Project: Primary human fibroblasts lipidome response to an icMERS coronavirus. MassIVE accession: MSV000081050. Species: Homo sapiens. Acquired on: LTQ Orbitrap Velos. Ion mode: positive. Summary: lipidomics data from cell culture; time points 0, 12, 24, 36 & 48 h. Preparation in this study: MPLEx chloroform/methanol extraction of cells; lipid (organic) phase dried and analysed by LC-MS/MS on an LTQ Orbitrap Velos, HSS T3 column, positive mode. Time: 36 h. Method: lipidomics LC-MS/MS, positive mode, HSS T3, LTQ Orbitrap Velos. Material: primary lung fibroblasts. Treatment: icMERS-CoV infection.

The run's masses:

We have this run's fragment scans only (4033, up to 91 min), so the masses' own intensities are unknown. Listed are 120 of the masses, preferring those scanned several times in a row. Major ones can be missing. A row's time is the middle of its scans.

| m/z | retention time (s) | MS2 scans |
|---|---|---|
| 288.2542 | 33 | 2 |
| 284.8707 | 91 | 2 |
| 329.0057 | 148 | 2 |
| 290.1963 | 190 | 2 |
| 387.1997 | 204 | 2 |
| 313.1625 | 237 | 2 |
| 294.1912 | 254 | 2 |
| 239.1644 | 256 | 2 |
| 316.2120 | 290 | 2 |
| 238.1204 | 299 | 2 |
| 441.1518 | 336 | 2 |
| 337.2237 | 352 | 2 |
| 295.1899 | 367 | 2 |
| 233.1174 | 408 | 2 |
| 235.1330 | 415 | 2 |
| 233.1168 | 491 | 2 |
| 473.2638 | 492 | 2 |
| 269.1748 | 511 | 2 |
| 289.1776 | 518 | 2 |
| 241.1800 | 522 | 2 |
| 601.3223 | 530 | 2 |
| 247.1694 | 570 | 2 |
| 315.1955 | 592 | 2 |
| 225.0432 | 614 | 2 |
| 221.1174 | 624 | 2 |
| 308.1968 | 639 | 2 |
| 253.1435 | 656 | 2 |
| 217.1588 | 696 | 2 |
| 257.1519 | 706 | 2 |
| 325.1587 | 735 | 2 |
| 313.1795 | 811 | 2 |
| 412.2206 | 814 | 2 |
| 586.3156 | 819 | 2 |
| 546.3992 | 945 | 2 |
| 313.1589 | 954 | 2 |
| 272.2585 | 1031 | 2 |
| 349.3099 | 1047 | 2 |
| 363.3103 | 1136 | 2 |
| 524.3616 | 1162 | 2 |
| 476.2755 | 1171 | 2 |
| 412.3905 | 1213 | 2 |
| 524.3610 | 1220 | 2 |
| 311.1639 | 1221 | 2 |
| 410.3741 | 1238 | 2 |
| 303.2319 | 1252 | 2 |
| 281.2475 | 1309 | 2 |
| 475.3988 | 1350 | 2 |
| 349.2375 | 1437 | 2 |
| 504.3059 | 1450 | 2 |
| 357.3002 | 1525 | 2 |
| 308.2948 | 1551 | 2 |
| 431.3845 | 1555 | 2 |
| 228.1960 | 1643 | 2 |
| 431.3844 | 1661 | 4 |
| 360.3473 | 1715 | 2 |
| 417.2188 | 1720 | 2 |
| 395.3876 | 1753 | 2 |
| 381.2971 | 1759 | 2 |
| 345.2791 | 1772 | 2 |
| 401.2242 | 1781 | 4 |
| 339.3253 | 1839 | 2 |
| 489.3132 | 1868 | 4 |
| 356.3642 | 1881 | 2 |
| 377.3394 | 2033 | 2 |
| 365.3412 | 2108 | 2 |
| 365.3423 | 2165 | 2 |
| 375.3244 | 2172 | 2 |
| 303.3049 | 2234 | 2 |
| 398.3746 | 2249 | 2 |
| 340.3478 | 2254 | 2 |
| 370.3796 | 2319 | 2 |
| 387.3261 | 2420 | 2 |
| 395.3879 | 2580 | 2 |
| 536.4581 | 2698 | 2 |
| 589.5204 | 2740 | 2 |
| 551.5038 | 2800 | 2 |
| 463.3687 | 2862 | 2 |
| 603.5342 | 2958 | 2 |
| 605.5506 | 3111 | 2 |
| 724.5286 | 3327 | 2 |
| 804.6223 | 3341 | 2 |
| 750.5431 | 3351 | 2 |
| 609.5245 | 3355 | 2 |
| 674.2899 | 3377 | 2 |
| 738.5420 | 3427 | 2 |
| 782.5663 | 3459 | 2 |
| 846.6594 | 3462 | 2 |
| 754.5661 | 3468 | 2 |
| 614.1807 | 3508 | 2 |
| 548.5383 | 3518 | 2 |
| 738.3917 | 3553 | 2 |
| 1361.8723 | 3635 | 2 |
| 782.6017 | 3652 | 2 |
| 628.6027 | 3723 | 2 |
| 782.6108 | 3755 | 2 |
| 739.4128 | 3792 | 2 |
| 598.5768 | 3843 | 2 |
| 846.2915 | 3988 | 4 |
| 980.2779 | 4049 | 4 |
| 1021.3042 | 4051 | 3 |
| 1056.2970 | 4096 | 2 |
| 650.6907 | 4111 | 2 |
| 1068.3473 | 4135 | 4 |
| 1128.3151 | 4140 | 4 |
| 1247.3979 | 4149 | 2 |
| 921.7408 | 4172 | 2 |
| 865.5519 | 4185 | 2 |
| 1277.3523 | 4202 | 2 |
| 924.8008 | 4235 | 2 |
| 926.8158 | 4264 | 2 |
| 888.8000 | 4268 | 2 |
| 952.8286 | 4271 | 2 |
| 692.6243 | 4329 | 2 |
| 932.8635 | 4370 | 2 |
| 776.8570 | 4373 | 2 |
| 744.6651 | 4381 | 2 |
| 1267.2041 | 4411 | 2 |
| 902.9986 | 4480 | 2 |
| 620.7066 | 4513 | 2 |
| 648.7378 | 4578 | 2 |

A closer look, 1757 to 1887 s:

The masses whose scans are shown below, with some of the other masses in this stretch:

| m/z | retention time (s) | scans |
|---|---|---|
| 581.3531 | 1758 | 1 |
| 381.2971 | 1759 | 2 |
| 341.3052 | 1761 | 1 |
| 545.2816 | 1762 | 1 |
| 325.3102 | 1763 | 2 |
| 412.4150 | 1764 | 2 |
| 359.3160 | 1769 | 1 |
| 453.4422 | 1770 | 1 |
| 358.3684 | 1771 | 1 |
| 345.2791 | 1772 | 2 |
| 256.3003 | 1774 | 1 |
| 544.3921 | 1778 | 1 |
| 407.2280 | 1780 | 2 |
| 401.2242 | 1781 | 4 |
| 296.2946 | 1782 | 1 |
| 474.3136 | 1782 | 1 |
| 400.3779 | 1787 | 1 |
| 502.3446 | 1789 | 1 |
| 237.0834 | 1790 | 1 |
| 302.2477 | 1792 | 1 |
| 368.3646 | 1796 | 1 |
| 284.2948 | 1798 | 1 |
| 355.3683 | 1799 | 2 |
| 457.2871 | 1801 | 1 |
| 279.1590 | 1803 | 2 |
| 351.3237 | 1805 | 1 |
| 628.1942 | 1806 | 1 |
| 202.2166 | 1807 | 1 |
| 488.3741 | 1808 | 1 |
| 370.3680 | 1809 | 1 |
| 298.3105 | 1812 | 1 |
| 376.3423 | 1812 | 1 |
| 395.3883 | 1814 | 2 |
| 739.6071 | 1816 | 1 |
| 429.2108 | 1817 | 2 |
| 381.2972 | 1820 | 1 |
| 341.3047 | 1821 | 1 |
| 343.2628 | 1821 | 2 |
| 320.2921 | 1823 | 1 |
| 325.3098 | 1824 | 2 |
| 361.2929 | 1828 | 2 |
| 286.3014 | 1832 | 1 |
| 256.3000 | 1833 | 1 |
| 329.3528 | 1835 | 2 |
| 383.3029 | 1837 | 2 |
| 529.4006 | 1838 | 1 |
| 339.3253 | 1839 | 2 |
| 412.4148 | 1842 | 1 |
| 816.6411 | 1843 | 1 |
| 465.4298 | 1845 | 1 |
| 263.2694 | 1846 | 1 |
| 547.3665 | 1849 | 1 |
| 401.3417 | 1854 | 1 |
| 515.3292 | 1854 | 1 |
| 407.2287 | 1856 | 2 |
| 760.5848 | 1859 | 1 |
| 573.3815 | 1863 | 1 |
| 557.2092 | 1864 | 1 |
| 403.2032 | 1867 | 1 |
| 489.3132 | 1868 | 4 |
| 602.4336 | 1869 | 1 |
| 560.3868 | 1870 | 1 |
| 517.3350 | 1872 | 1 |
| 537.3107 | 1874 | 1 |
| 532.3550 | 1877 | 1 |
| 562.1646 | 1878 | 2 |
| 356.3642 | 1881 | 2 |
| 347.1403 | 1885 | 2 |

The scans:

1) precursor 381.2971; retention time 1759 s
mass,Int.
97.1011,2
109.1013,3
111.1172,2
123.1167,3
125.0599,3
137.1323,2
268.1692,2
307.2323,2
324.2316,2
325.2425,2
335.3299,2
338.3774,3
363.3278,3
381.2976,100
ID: Tentative composition C21H42NaO4+. A better scan would help confirm this.

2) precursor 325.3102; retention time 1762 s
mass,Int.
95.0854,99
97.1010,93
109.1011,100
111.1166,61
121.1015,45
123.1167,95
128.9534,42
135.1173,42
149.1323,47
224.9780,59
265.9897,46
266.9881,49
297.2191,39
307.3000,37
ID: Tentative composition C21H41O2+. Confidence 0.68.

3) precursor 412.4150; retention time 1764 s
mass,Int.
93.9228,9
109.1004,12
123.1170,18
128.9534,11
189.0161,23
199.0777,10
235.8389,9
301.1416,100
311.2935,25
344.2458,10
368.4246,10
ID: Tentative composition C26H54NO2+.

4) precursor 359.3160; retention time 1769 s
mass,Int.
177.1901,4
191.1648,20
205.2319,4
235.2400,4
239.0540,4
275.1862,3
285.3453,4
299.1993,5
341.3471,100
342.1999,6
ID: Tentative composition C21H43O4+. This ion alone may not settle the call. Some main peaks are unassigned, so the spectrum may be mixed.

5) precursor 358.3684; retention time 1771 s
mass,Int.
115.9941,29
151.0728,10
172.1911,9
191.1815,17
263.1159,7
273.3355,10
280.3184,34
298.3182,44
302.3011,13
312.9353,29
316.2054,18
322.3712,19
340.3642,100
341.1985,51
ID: Tentative composition C22H48NO2+. A better scan would help confirm this. Some main peaks are unassigned, so the spectrum may be mixed.

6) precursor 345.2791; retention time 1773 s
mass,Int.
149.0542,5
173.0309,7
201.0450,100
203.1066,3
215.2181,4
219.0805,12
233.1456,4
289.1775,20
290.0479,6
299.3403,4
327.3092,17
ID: Ion formula C23H37O2+; adduct and structure open. A better scan would help confirm this. Some main peaks are unassigned, so the spectrum may be mixed.

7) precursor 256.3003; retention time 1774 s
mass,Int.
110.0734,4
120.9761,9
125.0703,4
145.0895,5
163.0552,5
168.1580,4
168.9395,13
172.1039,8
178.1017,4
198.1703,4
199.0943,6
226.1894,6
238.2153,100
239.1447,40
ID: Tentative composition C17H38N+. A better scan would help confirm this. Some main peaks are unassigned, so the spectrum may be mixed.

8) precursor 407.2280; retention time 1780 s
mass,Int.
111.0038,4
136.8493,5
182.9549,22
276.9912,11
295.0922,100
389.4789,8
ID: Ion formula C20H39O4S2+; adduct and structure open. A better scan would help confirm this. Some main peaks are unassigned, so the spectrum may be mixed.

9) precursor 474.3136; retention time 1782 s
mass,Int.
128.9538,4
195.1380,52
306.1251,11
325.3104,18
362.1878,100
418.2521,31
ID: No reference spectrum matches. Formula candidates: C28H45NO3P+, score 0.11. Losses from the precursor: C4H8 to 418.2521.

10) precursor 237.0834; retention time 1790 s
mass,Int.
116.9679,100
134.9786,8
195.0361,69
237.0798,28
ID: Likely inorganic or metal-containing ion. Confidence 0.93.

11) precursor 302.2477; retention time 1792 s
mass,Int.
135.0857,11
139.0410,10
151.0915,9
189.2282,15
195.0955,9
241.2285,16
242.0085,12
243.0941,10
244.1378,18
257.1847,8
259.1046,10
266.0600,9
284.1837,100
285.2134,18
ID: Tentative composition C20H32NO+. Some main peaks are unassigned, so the spectrum may be mixed.

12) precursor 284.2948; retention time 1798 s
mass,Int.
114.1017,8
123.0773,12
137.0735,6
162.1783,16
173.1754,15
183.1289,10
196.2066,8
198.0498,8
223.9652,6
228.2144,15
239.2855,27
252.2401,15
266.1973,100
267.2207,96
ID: Tentative composition C18H38NO+. Some main peaks are unassigned, so the spectrum may be mixed.

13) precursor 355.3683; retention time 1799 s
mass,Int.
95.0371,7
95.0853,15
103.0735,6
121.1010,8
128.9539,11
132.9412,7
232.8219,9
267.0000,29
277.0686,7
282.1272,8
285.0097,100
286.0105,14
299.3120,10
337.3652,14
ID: Likely siloxane background ion. Confidence 0.95.

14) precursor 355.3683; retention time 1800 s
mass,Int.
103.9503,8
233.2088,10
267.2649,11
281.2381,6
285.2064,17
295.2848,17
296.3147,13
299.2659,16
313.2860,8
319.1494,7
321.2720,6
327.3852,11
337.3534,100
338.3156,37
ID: Likely siloxane background ion. A better scan would help confirm this. Confidence 0.93.

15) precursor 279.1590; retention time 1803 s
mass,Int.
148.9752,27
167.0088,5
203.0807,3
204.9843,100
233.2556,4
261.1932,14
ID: Ion formula C16H23O4+; adduct and structure open. A better scan would help confirm this. Some main peaks are unassigned, so the spectrum may be mixed.

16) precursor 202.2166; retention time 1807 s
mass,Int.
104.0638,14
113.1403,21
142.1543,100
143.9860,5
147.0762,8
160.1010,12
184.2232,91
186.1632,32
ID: Tentative composition C12H28NO+. Some main peaks are unassigned, so the spectrum may be mixed.

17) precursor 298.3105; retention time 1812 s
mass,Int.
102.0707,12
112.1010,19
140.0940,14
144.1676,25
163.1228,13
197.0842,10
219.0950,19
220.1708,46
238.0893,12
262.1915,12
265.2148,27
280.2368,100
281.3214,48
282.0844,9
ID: Tentative composition C19H40NO+.

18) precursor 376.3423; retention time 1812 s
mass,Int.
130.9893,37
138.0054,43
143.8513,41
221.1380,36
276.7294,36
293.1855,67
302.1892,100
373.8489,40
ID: Tentative composition C21H46NO4+. A better scan would help confirm this.

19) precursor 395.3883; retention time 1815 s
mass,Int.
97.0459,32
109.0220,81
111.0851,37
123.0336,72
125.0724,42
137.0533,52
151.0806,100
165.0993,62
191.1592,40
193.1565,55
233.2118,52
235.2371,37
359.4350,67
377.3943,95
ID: Ion formula C26H51O2+; adduct and structure open. A better scan would help confirm this. Some main peaks are unassigned, so the spectrum may be mixed.

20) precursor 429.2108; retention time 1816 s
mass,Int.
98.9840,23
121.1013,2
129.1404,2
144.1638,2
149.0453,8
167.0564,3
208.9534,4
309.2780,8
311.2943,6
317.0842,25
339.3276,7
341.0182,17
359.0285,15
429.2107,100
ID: Likely siloxane background ion. Confidence 0.95.

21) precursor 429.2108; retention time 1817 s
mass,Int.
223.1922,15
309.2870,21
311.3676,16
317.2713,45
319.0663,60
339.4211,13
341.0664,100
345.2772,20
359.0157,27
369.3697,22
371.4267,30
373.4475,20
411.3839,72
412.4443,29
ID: Ion formula C20H38NaO4S2+; adduct and structure open. This ion alone may not settle the call. Some main peaks are unassigned, so the spectrum may be mixed.

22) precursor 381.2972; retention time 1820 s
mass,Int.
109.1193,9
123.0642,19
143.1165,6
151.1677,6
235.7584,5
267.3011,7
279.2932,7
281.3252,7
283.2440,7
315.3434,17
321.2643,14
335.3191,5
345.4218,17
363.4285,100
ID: Tentative composition C21H42NaO4+. A better scan would help confirm this. Some main peaks are unassigned, so the spectrum may be mixed.

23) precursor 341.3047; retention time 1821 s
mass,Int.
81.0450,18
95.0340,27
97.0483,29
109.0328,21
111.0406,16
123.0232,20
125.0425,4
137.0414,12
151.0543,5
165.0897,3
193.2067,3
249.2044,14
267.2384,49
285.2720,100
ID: Ion formula C21H41O3+; adduct and structure open. A better scan would help confirm this. Some main peaks are unassigned, so the spectrum may be mixed.

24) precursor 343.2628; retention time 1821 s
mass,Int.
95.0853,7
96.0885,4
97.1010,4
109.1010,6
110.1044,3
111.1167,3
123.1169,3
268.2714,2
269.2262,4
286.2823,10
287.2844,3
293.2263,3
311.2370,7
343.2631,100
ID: Ion formula C23H35O2+; adduct and structure open. Confidence 1.00.

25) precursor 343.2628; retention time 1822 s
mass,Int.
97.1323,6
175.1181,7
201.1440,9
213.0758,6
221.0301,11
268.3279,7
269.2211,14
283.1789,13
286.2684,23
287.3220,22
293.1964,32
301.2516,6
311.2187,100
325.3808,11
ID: Ion formula C23H35O2+; adduct and structure open. A better scan would help confirm this. Some main peaks are unassigned, so the spectrum may be mixed.

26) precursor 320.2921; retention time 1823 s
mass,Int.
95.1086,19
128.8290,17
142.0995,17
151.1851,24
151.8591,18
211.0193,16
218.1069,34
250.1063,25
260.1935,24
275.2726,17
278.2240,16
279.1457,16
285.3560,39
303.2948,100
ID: Tentative composition C19H39NNaO+. This ion alone may not settle the call. Some main peaks are unassigned, so the spectrum may be mixed.

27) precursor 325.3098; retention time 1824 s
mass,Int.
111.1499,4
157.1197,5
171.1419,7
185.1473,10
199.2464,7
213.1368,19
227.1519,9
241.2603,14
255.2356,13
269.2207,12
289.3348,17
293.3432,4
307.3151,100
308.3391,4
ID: Ion formula C21H41O2+; adduct and structure open. A better scan would help confirm this. Some main peaks are unassigned, so the spectrum may be mixed.

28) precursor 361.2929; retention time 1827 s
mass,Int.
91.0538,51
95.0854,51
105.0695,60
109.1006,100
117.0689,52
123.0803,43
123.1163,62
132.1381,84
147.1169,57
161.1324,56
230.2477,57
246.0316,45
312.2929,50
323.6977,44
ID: Tentative composition C23H38NO2+. The selected precursor is its M+1 isotope peak. Confidence 0.57.

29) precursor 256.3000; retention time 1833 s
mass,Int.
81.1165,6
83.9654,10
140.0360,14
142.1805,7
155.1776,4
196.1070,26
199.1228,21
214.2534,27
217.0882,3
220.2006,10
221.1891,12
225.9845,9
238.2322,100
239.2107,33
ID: Tentative composition C17H38N+. Some main peaks are unassigned, so the spectrum may be mixed.

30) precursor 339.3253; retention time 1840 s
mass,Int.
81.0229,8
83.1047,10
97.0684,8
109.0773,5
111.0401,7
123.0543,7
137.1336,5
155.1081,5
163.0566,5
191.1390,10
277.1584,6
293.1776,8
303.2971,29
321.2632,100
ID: Ion formula C22H43O2+; adduct and structure open. A better scan would help confirm this. Some main peaks are unassigned, so the spectrum may be mixed.

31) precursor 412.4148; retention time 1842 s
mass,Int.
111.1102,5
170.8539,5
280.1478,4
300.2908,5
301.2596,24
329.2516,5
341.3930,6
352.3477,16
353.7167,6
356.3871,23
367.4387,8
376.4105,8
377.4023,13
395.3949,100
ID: Tentative composition C26H54NO2+. Some main peaks are unassigned, so the spectrum may be mixed.

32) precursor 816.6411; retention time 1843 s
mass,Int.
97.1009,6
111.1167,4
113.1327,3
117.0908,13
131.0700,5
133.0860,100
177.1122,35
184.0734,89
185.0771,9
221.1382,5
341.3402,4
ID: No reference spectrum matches. Formula: undetermined. By mass alone: 133.0860 C6H13O3+, 131.0700 C6H11O3+, 117.0908 C6H13O2+, 97.1009 C7H13+. Commonly read as 133.0860 (polyethylene glycol unit), though other structures fit.

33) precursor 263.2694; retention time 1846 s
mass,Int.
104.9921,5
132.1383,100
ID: Tentative composition C14H35N2O2+. Confidence 0.74.

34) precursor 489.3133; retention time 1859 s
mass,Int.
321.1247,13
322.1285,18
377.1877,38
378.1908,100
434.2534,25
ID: Ion formula C29H46O4P+; adduct and structure open. A better scan would help confirm this. Some main peaks are unassigned, so the spectrum may be mixed.

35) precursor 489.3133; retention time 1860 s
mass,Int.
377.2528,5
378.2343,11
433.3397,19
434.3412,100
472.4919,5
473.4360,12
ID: Ion formula C29H46O4P+; adduct and structure open. A better scan would help confirm this.

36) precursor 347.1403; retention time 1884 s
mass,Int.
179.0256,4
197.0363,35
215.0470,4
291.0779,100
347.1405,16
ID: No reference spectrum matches. Formula candidates: C19H24O4P+, score 0.74. Top candidate: [M+H]+ of C19H23O4P. Losses from the precursor: C4H8 to 291.0779.

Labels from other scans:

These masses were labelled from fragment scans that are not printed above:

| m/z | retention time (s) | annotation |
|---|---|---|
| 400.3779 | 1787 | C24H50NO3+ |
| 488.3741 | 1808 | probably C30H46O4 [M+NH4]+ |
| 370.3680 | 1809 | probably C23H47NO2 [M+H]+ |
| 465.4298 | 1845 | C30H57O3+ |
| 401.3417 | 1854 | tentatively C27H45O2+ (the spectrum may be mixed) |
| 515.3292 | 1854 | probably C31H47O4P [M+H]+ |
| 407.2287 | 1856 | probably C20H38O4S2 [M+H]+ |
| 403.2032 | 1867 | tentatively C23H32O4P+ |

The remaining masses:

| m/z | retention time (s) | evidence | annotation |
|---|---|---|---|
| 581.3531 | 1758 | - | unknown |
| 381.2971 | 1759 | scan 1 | tentatively C21H42NaO4+ |
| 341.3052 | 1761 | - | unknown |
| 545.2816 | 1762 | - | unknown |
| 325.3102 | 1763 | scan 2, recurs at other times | tentatively C21H41O2+ (perhaps background, or a peak's tail) |
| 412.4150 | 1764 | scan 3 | tentatively C26H54NO2+ |
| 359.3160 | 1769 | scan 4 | tentatively C21H43O4+ (the spectrum may be mixed) |
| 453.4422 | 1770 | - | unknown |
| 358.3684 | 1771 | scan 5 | tentatively C22H48NO2+ (the spectrum may be mixed) |
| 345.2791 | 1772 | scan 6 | probably C23H37O2+ (the spectrum may be mixed) |
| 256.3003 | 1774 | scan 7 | tentatively C17H38N+ (the spectrum may be mixed) |
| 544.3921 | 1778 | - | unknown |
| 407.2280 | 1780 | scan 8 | probably C20H39O4S2+ (the spectrum may be mixed) |
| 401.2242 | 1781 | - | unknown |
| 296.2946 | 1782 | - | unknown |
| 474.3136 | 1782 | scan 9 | unknown |
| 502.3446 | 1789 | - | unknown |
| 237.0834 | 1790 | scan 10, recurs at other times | probably an inorganic or metal-containing ion (perhaps background, or a peak's tail) |
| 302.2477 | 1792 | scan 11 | tentatively C20H32NO+ (the spectrum may be mixed) |
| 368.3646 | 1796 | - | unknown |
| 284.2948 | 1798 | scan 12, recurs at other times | tentatively C18H38NO+ (the spectrum may be mixed) (perhaps background, or a peak's tail) |
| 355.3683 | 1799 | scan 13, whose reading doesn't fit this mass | unknown |
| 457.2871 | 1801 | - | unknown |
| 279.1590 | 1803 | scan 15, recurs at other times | probably C16H23O4+ (the spectrum may be mixed) (perhaps background, or a peak's tail) |
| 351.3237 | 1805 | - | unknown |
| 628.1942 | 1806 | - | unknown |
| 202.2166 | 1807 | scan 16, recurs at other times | tentatively C12H28NO+ (the spectrum may be mixed) (perhaps background, or a peak's tail) |
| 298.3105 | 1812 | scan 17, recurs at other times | tentatively C19H40NO+ (perhaps background, or a peak's tail) |
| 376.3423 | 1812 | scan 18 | tentatively C21H46NO4+ |
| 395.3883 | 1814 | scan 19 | probably C26H51O2+ (the spectrum may be mixed) |
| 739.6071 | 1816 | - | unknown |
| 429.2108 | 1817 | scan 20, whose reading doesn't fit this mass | unknown |
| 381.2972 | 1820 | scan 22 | tentatively C21H42NaO4+ (the spectrum may be mixed) |
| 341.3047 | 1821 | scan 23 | probably C21H41O3+ (the spectrum may be mixed) |
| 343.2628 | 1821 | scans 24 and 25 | C23H35O2+ |
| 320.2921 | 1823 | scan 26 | tentatively C19H39NNaO+ (the spectrum may be mixed) |
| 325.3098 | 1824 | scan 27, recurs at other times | probably C21H41O2+ (the spectrum may be mixed) (perhaps background, or a peak's tail) |
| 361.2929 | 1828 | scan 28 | perhaps an isotope peak of C23H38NO2+ |
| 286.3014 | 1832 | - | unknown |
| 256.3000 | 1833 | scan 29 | tentatively C17H38N+ (the spectrum may be mixed) |
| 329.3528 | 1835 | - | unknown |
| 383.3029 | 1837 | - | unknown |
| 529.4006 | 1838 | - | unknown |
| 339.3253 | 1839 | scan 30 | probably C22H43O2+ (the spectrum may be mixed) |
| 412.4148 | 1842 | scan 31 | tentatively C26H54NO2+ (the spectrum may be mixed) |
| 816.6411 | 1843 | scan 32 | unknown |
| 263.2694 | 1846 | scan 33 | tentatively C14H35N2O2+ |
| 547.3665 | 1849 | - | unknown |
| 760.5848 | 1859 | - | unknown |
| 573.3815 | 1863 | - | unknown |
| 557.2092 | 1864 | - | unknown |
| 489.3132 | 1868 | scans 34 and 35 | probably C29H46O4P+ (the spectrum may be mixed) |
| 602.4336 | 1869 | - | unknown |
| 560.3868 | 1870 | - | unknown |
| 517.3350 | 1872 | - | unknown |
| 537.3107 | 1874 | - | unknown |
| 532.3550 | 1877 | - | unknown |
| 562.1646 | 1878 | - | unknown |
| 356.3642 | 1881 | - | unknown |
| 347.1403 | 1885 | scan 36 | unknown |